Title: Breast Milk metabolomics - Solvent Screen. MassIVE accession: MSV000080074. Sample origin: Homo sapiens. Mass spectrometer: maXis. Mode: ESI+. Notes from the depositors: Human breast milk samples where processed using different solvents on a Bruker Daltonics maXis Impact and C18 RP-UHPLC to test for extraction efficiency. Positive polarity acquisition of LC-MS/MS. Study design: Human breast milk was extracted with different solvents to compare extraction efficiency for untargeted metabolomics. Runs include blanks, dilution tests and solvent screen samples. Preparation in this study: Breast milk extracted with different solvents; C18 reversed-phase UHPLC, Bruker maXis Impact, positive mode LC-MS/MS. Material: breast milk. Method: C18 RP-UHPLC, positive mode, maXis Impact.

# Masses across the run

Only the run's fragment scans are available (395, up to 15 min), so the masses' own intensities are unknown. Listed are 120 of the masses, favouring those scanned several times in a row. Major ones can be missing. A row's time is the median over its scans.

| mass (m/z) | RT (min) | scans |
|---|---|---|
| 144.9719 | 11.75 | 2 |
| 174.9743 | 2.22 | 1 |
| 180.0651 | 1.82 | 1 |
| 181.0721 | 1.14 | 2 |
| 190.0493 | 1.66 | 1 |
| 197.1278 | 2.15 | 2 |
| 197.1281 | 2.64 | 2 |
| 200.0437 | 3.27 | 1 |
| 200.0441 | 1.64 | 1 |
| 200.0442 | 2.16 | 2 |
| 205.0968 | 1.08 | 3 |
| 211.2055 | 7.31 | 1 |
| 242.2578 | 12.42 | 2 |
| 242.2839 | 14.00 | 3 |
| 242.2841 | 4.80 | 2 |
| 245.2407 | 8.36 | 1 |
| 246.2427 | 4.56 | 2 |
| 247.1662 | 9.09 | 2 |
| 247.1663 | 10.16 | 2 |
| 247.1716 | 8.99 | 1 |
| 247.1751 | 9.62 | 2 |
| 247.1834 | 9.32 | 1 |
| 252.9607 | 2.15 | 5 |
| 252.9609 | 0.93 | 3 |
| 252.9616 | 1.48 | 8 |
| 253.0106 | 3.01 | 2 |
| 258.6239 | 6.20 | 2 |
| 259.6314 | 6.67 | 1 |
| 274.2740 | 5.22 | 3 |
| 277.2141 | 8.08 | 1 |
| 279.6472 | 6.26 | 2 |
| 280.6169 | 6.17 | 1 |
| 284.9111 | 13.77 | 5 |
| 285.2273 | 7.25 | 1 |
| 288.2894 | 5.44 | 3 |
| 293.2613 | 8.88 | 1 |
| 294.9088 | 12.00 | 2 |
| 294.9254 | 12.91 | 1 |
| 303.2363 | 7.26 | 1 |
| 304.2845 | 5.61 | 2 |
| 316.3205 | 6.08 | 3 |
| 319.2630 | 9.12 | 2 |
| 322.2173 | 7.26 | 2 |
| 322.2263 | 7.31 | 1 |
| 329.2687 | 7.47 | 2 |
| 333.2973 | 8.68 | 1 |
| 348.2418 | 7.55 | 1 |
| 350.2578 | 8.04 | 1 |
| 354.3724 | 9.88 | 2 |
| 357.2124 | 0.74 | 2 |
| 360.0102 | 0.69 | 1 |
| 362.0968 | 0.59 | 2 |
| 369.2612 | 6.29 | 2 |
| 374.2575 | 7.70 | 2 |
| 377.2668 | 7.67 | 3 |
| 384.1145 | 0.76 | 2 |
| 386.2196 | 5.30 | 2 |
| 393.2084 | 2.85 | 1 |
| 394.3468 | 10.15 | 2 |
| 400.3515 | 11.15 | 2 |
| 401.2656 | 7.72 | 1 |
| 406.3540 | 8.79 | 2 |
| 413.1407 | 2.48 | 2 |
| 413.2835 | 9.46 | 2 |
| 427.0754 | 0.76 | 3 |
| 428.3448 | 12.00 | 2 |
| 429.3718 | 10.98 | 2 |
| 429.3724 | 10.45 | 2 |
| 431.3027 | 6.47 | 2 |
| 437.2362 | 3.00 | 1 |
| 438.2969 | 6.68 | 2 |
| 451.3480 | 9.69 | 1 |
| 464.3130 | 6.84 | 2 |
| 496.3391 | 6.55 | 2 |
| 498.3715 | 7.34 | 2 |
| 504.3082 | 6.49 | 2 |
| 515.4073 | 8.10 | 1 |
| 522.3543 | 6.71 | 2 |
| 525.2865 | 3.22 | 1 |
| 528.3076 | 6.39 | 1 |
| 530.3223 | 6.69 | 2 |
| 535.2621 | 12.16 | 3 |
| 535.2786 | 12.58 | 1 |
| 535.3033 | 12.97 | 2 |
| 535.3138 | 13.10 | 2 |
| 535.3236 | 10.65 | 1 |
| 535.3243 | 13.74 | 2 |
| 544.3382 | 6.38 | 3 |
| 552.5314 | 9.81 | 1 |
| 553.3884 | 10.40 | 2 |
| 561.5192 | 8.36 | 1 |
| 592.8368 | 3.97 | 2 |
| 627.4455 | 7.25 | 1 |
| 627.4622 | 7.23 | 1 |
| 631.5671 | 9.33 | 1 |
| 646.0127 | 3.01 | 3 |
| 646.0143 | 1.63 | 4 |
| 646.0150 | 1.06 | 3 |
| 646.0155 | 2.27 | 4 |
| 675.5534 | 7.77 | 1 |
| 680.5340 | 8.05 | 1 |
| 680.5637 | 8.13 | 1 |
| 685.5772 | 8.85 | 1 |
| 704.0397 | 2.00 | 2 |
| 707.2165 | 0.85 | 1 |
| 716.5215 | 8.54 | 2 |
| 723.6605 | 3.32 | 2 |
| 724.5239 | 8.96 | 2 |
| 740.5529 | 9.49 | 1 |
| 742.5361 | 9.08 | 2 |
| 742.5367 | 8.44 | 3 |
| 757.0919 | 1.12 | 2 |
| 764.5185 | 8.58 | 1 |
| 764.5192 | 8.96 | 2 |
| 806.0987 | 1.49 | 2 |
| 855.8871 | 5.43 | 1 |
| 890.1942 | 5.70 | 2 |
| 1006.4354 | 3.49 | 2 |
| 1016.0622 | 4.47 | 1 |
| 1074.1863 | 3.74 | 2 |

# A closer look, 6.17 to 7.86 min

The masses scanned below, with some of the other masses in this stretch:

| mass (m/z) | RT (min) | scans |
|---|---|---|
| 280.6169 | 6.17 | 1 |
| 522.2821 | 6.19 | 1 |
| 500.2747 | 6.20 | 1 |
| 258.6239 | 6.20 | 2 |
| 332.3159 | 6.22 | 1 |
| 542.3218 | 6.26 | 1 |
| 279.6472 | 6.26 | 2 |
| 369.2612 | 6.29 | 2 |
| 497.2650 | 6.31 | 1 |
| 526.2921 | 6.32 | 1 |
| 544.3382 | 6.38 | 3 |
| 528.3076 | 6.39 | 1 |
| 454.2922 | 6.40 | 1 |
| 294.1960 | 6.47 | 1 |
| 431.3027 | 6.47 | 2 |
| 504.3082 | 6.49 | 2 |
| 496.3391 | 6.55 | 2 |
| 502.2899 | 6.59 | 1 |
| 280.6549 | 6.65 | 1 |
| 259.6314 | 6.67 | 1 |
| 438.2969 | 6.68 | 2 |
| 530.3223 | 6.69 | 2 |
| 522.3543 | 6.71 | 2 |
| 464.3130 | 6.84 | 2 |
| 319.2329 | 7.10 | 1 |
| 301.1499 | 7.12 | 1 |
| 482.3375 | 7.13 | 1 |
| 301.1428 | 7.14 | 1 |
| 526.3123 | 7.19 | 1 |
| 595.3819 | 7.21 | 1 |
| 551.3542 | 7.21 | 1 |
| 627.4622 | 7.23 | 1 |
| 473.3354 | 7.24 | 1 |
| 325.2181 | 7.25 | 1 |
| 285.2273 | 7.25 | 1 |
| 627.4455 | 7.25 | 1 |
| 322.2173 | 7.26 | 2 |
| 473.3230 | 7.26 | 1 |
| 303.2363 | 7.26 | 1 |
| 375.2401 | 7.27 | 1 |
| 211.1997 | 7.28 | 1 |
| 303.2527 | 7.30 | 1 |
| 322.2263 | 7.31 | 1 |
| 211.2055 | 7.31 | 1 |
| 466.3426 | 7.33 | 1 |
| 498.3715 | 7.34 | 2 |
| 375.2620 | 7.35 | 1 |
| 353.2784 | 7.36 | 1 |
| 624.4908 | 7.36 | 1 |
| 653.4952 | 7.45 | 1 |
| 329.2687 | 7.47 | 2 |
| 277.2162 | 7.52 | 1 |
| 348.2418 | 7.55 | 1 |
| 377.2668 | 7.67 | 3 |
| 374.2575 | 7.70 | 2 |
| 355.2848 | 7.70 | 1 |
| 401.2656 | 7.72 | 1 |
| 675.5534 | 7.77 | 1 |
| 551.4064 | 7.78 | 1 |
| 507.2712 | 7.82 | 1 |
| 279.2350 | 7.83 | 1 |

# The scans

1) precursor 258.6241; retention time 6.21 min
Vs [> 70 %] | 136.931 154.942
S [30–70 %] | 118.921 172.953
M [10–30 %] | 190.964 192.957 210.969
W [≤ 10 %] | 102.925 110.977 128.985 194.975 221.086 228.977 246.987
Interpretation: Reads as inorganic or metal-containing ion. (p = 0.80)

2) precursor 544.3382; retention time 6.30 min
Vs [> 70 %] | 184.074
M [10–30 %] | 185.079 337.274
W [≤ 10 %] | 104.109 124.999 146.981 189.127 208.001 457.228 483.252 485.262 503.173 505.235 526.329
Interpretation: C28H51NO7P+; most likely C28H50NO7P as [M+H]+. No structure assigned. (p = 0.88). Class: Glycerophospholipids.
Annotated peaks:
- 337.274: C21H37O3+
- 124.999: C2H6O4P+

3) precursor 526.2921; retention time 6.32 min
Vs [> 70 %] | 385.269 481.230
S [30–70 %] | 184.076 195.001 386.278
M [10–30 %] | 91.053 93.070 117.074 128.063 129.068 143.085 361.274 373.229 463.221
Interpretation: Ion formula probably C27H45NO7P+. (p = 0.73). Class: Glycerophospholipids.
Annotated peaks:
- 481.230: C25H38O7P+ (C2H7N lost)
- 463.221: C25H36O6P+
- 386.278: C21H41NO3P+
- 361.274: C23H37O3+
- 184.076: C12H10NO+
- 143.085: C11H11+
- 93.070: C7H9+
- 91.053: C7H7+

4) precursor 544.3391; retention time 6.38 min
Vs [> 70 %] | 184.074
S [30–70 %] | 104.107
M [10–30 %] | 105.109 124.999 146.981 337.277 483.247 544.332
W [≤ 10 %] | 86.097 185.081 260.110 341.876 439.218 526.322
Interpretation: Tentatively the lipid LPC 20:4 (C28H50NO7P, [M+H]+). (p = 0.58).
Annotated peaks:
- 185.081: C9H13O4+
- 124.999: C2H6O4P+
- 104.107: C5H14NO+
- 86.097: C5H12N+

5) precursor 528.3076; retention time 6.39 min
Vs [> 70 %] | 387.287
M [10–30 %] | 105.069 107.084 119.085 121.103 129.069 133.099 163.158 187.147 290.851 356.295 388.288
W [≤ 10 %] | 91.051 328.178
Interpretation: Level 3: LPE 22:5 | C27H46NO7P | [M+H]+.
Annotated peaks:
- 387.287: C25H39O3+
- 356.295: C24H38NO+
- 187.147: C14H19+
- 133.099: C10H13+
- 129.069: C10H9+
- 119.085: C9H11+
- 107.084: C8H11+
- 105.069: C8H9+

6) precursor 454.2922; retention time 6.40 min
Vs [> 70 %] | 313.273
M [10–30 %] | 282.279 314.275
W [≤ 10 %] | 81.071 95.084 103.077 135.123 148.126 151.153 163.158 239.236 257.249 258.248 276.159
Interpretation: Fragments are those of a lysophosphatidylethanolamine. Mass fits LPE 16:0, C21H44NO7P, as [M+H]+.
Annotated peaks:
- 313.273: C19H37O3+
- 282.279: C18H36NO+
- 257.249: C16H33O2+
- 239.236: C16H31O+
- 103.077: C5H11O2+
- 95.084: C7H11+
- 81.071: C6H9+

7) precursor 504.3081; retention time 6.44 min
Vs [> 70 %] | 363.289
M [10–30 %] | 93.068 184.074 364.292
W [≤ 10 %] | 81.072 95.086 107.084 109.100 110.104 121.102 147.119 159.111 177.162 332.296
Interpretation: The ion is C25H47NO7P+. (p = 0.98). Class: Glycerophospholipids.
Annotated peaks:
- 363.289: C23H39O3+
- 332.296: C22H38NO+
- 177.162: C13H21+
- 121.102: C9H13+
- 109.100: C8H13+
- 107.084: C8H11+
- 95.086: C7H11+
- 93.068: C7H9+

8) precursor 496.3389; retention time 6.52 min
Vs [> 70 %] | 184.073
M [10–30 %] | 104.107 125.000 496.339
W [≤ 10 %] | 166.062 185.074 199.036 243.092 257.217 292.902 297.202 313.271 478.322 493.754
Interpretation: Lipid: LPC 16:0 (C24H50NO7P, [M+H]+). Branching and the place of the chain on the backbone are not determined.
Annotated peaks:
- 496.339: C24H51NO7P+ precursor
- 313.271: C19H37O3+
- 184.073: C5H15NO4P+
- 166.062: C5H13NO3P+
- 125.000: C2H6O4P+
- 104.107: C5H14NO+

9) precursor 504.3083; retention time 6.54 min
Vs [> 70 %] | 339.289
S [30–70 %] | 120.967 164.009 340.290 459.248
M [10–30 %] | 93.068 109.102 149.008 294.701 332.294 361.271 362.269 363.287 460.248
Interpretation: The ion is C25H47NO7P+. (p = 0.96). Class: Glycerophospholipids. This scan alone may not settle the call.
Annotated peaks:
- 460.248: C22H39NO7P+ (C3H8 lost)
- 459.248: C23H40O7P+ (C2H7N lost)
- 363.287: C23H39O3+
- 362.269: C22H36NO3+
- 361.271: C23H37O3+
- 339.289: C21H39O3+
- 332.294: C22H38NO+
- 164.009: C4H7NO4P+
- 120.967: C2H2O4P+
- 109.102: C8H13+
- 93.068: C7H9+

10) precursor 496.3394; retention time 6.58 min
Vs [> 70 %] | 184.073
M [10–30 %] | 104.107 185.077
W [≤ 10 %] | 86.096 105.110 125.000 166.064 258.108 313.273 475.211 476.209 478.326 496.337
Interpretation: Fragments are those of a lysophosphatidylcholine. Mass fits LPC 16:0, C24H50NO7P, as [M+H]+.
Annotated peaks:
- 496.337: C24H51NO7P+ precursor
- 313.273: C19H37O3+
- 184.073: C5H15NO4P+
- 125.000: C2H6O4P+
- 104.107: C5H14NO+
- 86.096: C5H12N+

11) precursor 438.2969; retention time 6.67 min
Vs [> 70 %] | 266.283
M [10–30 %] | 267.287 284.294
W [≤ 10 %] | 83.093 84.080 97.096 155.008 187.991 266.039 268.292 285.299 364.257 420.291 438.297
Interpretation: C21H45NO6P+; most likely C21H44NO6P as [M+H]+. No structure assigned. (p = 0.94).
Annotated peaks:
- 438.297: C21H45NO6P+ precursor
- 420.291: C21H43NO5P+ (H2O lost)
- 284.294: C18H38NO+
- 266.283: C18H36N+
- 84.080: C5H10N+

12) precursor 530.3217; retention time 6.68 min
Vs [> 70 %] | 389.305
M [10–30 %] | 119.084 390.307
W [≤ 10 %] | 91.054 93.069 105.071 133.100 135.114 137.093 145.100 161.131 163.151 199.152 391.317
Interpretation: Lipid: LPE 22:4 (C27H48NO7P, [M+H]+).
Annotated peaks:
- 391.317: C25H43O3+
- 389.305: C25H41O3+
- 161.131: C12H17+
- 145.100: C11H13+
- 133.100: C10H13+
- 119.084: C9H11+
- 105.071: C8H9+
- 93.069: C7H9+
- 91.054: C7H7+

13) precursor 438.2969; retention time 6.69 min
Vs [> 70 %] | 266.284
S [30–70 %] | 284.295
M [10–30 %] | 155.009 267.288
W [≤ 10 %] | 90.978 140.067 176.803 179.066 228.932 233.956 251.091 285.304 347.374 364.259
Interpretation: C21H45NO6P+; most likely C21H44NO6P as [M+H]+. No structure assigned. (p = 0.91).
Annotated peaks:
- 364.259: C18H39NO4P+ (C3H6O2 lost)
- 284.295: C18H38NO+
- 266.284: C18H36N+
- 155.009: C3H8O5P+

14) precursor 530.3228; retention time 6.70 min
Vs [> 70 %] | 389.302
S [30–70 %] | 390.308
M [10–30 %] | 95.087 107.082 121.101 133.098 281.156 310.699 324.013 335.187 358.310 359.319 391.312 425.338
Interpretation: lysophosphatidylethanolamine; LPE 22:4; C27H48NO7P; [M+H]+.
Annotated peaks:
- 389.302: C25H41O3+
- 358.310: C24H40NO+
- 281.156: C19H21O2+
- 121.101: C9H13+

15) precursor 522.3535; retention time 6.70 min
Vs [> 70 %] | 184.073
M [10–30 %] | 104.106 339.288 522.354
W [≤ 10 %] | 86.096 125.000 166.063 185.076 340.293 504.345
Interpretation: [M+H]+ of LPC 18:1, C26H52NO7P (rule-based lipid annotation).
Annotated peaks:
- 522.354: C26H53NO7P+ precursor
- 339.288: C21H39O3+
- 184.073: C5H15NO4P+
- 125.000: C2H6O4P+
- 104.106: C5H14NO+
- 86.096: C5H12N+

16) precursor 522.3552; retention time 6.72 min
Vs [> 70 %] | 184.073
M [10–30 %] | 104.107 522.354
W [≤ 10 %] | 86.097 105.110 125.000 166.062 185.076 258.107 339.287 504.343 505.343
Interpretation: LPC 18:1, C26H52NO7P, [M+H]+; lysophosphatidylcholine by its class-specific fragments.
Annotated peaks:
- 522.354: C26H53NO7P+ precursor
- 339.287: C21H39O3+
- 258.107: C8H21NO6P+
- 184.073: C5H15NO4P+
- 125.000: C2H6O4P+
- 104.107: C5H14NO+
- 86.097: C5H12N+

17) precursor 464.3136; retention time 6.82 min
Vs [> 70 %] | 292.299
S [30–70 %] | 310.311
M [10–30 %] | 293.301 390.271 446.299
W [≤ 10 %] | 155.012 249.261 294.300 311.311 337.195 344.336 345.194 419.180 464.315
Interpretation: C23H47NO6P+; most likely C23H46NO6P as [M+H]+. No structure assigned. (p = 0.93). Class: Glycerophospholipids.
Candidates for C23H46NO6P [M+H]+, with the chance of each:
- CCCCCC=CCC=CCCCCCCCCNCCOP(=O)(O)OCC(O)CO (in silico): 14%
- other: 86%
Annotated peaks:
- 464.315: C23H47NO6P+ precursor
- 446.299: C23H45NO5P+ (H2O lost)
- 310.311: C20H40NO+
- 292.299: C20H38N+

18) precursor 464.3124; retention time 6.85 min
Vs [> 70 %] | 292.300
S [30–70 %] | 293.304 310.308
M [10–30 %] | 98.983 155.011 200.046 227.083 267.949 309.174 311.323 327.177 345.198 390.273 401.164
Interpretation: The ion is C23H47NO6P+. (p = 0.95).
Annotated peaks:
- 390.273: C20H41NO4P+ (C3H6O2 lost)
- 310.308: C20H40NO+
- 292.300: C20H38N+
- 200.046: C8H11NO3P+
- 98.983: H4O4P+

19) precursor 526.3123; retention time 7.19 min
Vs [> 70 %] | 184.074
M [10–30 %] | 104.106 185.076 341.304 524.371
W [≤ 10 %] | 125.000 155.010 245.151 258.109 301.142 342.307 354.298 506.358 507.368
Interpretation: Tentatively the lipid LPS 18:0 (C24H48NO9P, [M+H]+). (p = 0.52).
Annotated peaks:
- 354.298: C21H40NO3+
- 341.304: C21H41O3+
- 301.142: C11H26O7P+
- 245.151: C16H21O2+
- 155.010: C3H8O5P+
- 125.000: C2H6O4P+
- 104.106: C5H14NO+

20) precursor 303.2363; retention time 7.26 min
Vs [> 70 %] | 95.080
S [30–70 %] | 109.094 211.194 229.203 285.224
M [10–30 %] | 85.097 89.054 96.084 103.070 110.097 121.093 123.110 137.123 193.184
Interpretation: Mass differences fit H2O to 285.224.

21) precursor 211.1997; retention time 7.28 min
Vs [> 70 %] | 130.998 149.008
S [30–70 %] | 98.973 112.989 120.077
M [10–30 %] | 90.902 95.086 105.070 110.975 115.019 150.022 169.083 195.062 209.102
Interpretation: Not annotated.

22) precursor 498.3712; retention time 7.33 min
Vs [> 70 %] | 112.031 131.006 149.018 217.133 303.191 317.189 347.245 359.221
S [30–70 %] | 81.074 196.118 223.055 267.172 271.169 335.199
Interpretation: Unassigned.

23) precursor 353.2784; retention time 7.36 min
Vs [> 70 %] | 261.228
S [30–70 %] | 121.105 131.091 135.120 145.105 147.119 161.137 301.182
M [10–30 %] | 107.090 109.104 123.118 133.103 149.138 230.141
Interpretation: Fragments with one fitting formula: 123.118 C9H15+.

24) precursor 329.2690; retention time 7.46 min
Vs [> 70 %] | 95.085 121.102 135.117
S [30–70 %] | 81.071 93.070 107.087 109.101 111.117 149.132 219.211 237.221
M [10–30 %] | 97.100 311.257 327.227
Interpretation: C19H37O4+; most likely C19H36O4 as [M+H]+. No structure assigned. (p = 0.95). Class: Glycerolipids.
Annotated peaks:
- 311.257: C19H35O3+ (H2O lost)
- 237.221: C16H29O+ (C3H8O3 lost)
- 219.211: C16H27+
- 149.132: C11H17+
- 135.117: C10H15+
- 121.102: C9H13+
- 111.117: C8H15+
- 109.101: C8H13+
- 107.087: C8H11+
- 97.100: C7H13+
- 95.085: C7H11+
- 93.070: C7H9+

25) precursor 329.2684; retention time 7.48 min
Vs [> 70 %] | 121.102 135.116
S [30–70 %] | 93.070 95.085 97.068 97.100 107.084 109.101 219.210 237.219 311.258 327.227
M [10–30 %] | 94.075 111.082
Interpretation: C19H37O4+; most likely C19H36O4 as [M+H]+. No structure assigned. (p = 0.94). Class: Glycerolipids.
Annotated peaks:
- 311.258: C19H35O3+ (H2O lost)
- 237.219: C16H29O+ (C3H8O3 lost)
- 219.210: C16H27+
- 135.116: C10H15+
- 121.102: C9H13+
- 111.082: C7H11O+
- 109.101: C8H13+
- 107.084: C8H11+
- 97.100: C7H13+
- 95.085: C7H11+
- 93.070: C7H9+

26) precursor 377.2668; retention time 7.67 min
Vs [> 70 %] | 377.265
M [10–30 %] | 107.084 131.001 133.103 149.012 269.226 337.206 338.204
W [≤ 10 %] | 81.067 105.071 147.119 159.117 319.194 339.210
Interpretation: Ion formula probably C21H38NaO4+. Another ion of the same compound would help confirm this.

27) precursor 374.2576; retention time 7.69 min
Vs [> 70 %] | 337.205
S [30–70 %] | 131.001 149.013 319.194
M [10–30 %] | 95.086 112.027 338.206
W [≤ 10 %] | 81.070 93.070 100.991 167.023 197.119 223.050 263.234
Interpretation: Fragments with one fitting formula: 95.086 C7H11+, 81.070 C6H9+.

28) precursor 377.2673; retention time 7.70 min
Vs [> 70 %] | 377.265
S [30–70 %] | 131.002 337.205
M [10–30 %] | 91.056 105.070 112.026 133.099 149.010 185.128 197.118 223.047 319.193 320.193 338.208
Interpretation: Unknown.

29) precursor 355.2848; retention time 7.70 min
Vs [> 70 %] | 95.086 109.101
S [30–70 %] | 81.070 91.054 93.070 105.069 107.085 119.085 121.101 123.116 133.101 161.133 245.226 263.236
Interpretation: C21H39O4+; most likely C21H38O4 as [M+H]+. No structure assigned. (p = 0.98). Class: Fatty Acyls.
Annotated peaks:
- 263.236: C18H31O+ (C3H8O3 lost)
- 245.226: C18H29+
- 161.133: C12H17+
- 133.101: C10H13+
- 123.116: C9H15+
- 121.101: C9H13+
- 119.085: C9H11+
- 109.101: C8H13+
- 107.085: C8H11+
- 105.069: C8H9+
- 95.086: C7H11+
- 93.070: C7H9+
- 91.054: C7H7+
- 81.070: C6H9+

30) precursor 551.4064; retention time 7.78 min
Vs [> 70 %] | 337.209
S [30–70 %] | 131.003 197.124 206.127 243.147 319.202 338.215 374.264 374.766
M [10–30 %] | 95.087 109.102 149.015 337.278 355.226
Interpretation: Fragments with one fitting formula: 109.102 C8H13+.

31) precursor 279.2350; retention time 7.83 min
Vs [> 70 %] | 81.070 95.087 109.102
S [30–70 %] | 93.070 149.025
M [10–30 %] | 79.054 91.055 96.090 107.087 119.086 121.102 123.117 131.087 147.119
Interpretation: Ion formula probably C18H31O2+. (p = 0.80).
Annotated peaks:
- 131.087: C10H11+
- 123.117: C9H15+
- 121.102: C9H13+
- 119.086: C9H11+
- 109.102: C8H13+
- 107.087: C8H11+
- 95.087: C7H11+
- 93.070: C7H9+
- 91.055: C7H7+
- 81.070: C6H9+
- 79.054: C6H7+

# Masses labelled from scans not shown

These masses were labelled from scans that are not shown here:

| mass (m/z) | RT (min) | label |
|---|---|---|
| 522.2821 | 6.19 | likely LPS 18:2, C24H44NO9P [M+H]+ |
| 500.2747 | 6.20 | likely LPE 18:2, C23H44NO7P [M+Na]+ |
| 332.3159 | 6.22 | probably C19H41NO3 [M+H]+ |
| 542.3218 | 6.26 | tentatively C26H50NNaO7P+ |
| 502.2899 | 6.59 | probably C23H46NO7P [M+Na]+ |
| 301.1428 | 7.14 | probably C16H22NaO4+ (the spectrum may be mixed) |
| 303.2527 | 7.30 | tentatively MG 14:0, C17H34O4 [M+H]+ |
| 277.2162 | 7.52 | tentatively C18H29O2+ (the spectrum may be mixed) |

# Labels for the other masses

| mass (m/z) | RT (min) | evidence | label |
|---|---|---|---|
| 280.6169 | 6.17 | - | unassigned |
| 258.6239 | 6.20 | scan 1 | probably an inorganic or metal-containing ion |
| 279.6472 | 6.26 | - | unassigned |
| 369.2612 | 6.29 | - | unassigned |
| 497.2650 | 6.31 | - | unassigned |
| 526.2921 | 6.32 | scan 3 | tentatively C27H45NO7P+ |
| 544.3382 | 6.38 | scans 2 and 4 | tentatively LPC 20:4, C28H50NO7P [M+H]+ |
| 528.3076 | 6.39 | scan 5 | LPE 22:5, C27H46NO7P [M+H]+ |
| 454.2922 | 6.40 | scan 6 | LPE 16:0, C21H44NO7P [M+H]+ |
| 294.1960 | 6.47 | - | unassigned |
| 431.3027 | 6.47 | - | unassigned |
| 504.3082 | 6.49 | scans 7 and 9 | C25H47NO7P+ |
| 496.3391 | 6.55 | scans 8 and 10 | LPC 16:0, C24H50NO7P [M+H]+ |
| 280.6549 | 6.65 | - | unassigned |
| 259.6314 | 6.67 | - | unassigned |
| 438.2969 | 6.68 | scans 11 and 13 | probably C21H44NO6P [M+H]+ |
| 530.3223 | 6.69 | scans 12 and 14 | LPE 22:4, C27H48NO7P [M+H]+ |
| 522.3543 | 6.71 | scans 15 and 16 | LPC 18:1, C26H52NO7P [M+H]+ |
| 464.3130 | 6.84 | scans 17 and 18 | probably C23H46NO6P [M+H]+ |
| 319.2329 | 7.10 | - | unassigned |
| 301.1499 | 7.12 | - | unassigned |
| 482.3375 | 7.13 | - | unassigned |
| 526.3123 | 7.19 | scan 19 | tentatively LPS 18:0, C24H48NO9P [M+H]+ |
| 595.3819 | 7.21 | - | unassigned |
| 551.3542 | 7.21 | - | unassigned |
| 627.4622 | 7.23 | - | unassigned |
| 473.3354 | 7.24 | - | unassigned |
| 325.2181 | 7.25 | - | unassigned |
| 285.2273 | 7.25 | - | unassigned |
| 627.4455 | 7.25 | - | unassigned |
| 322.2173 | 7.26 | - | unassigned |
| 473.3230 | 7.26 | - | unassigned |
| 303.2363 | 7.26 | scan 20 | unassigned |
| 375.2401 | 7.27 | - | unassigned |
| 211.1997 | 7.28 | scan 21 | unassigned |
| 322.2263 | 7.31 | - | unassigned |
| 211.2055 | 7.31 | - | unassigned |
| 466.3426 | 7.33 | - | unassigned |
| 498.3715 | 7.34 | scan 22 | unassigned |
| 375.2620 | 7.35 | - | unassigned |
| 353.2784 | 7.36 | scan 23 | unassigned |
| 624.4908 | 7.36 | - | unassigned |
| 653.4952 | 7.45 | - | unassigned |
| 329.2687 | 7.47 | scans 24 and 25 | probably C19H36O4 [M+H]+ |
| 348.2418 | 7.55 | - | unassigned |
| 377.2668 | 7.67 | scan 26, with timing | probably [M+Na]+ of the molecule that gives 355.2848 (C21H38O4) |
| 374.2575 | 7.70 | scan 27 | unassigned |
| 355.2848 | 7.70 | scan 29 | probably C21H38O4 [M+H]+ |
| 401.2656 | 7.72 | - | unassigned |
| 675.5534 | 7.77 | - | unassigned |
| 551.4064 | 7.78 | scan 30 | unassigned |
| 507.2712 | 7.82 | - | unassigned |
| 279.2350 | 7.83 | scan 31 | tentatively C18H31O2+ |

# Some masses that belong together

- At 7.70 min, 2 masses probably come from one molecule, C21H38O4: 355.2848 [M+H]+ and 377.2668 [M+Na]+.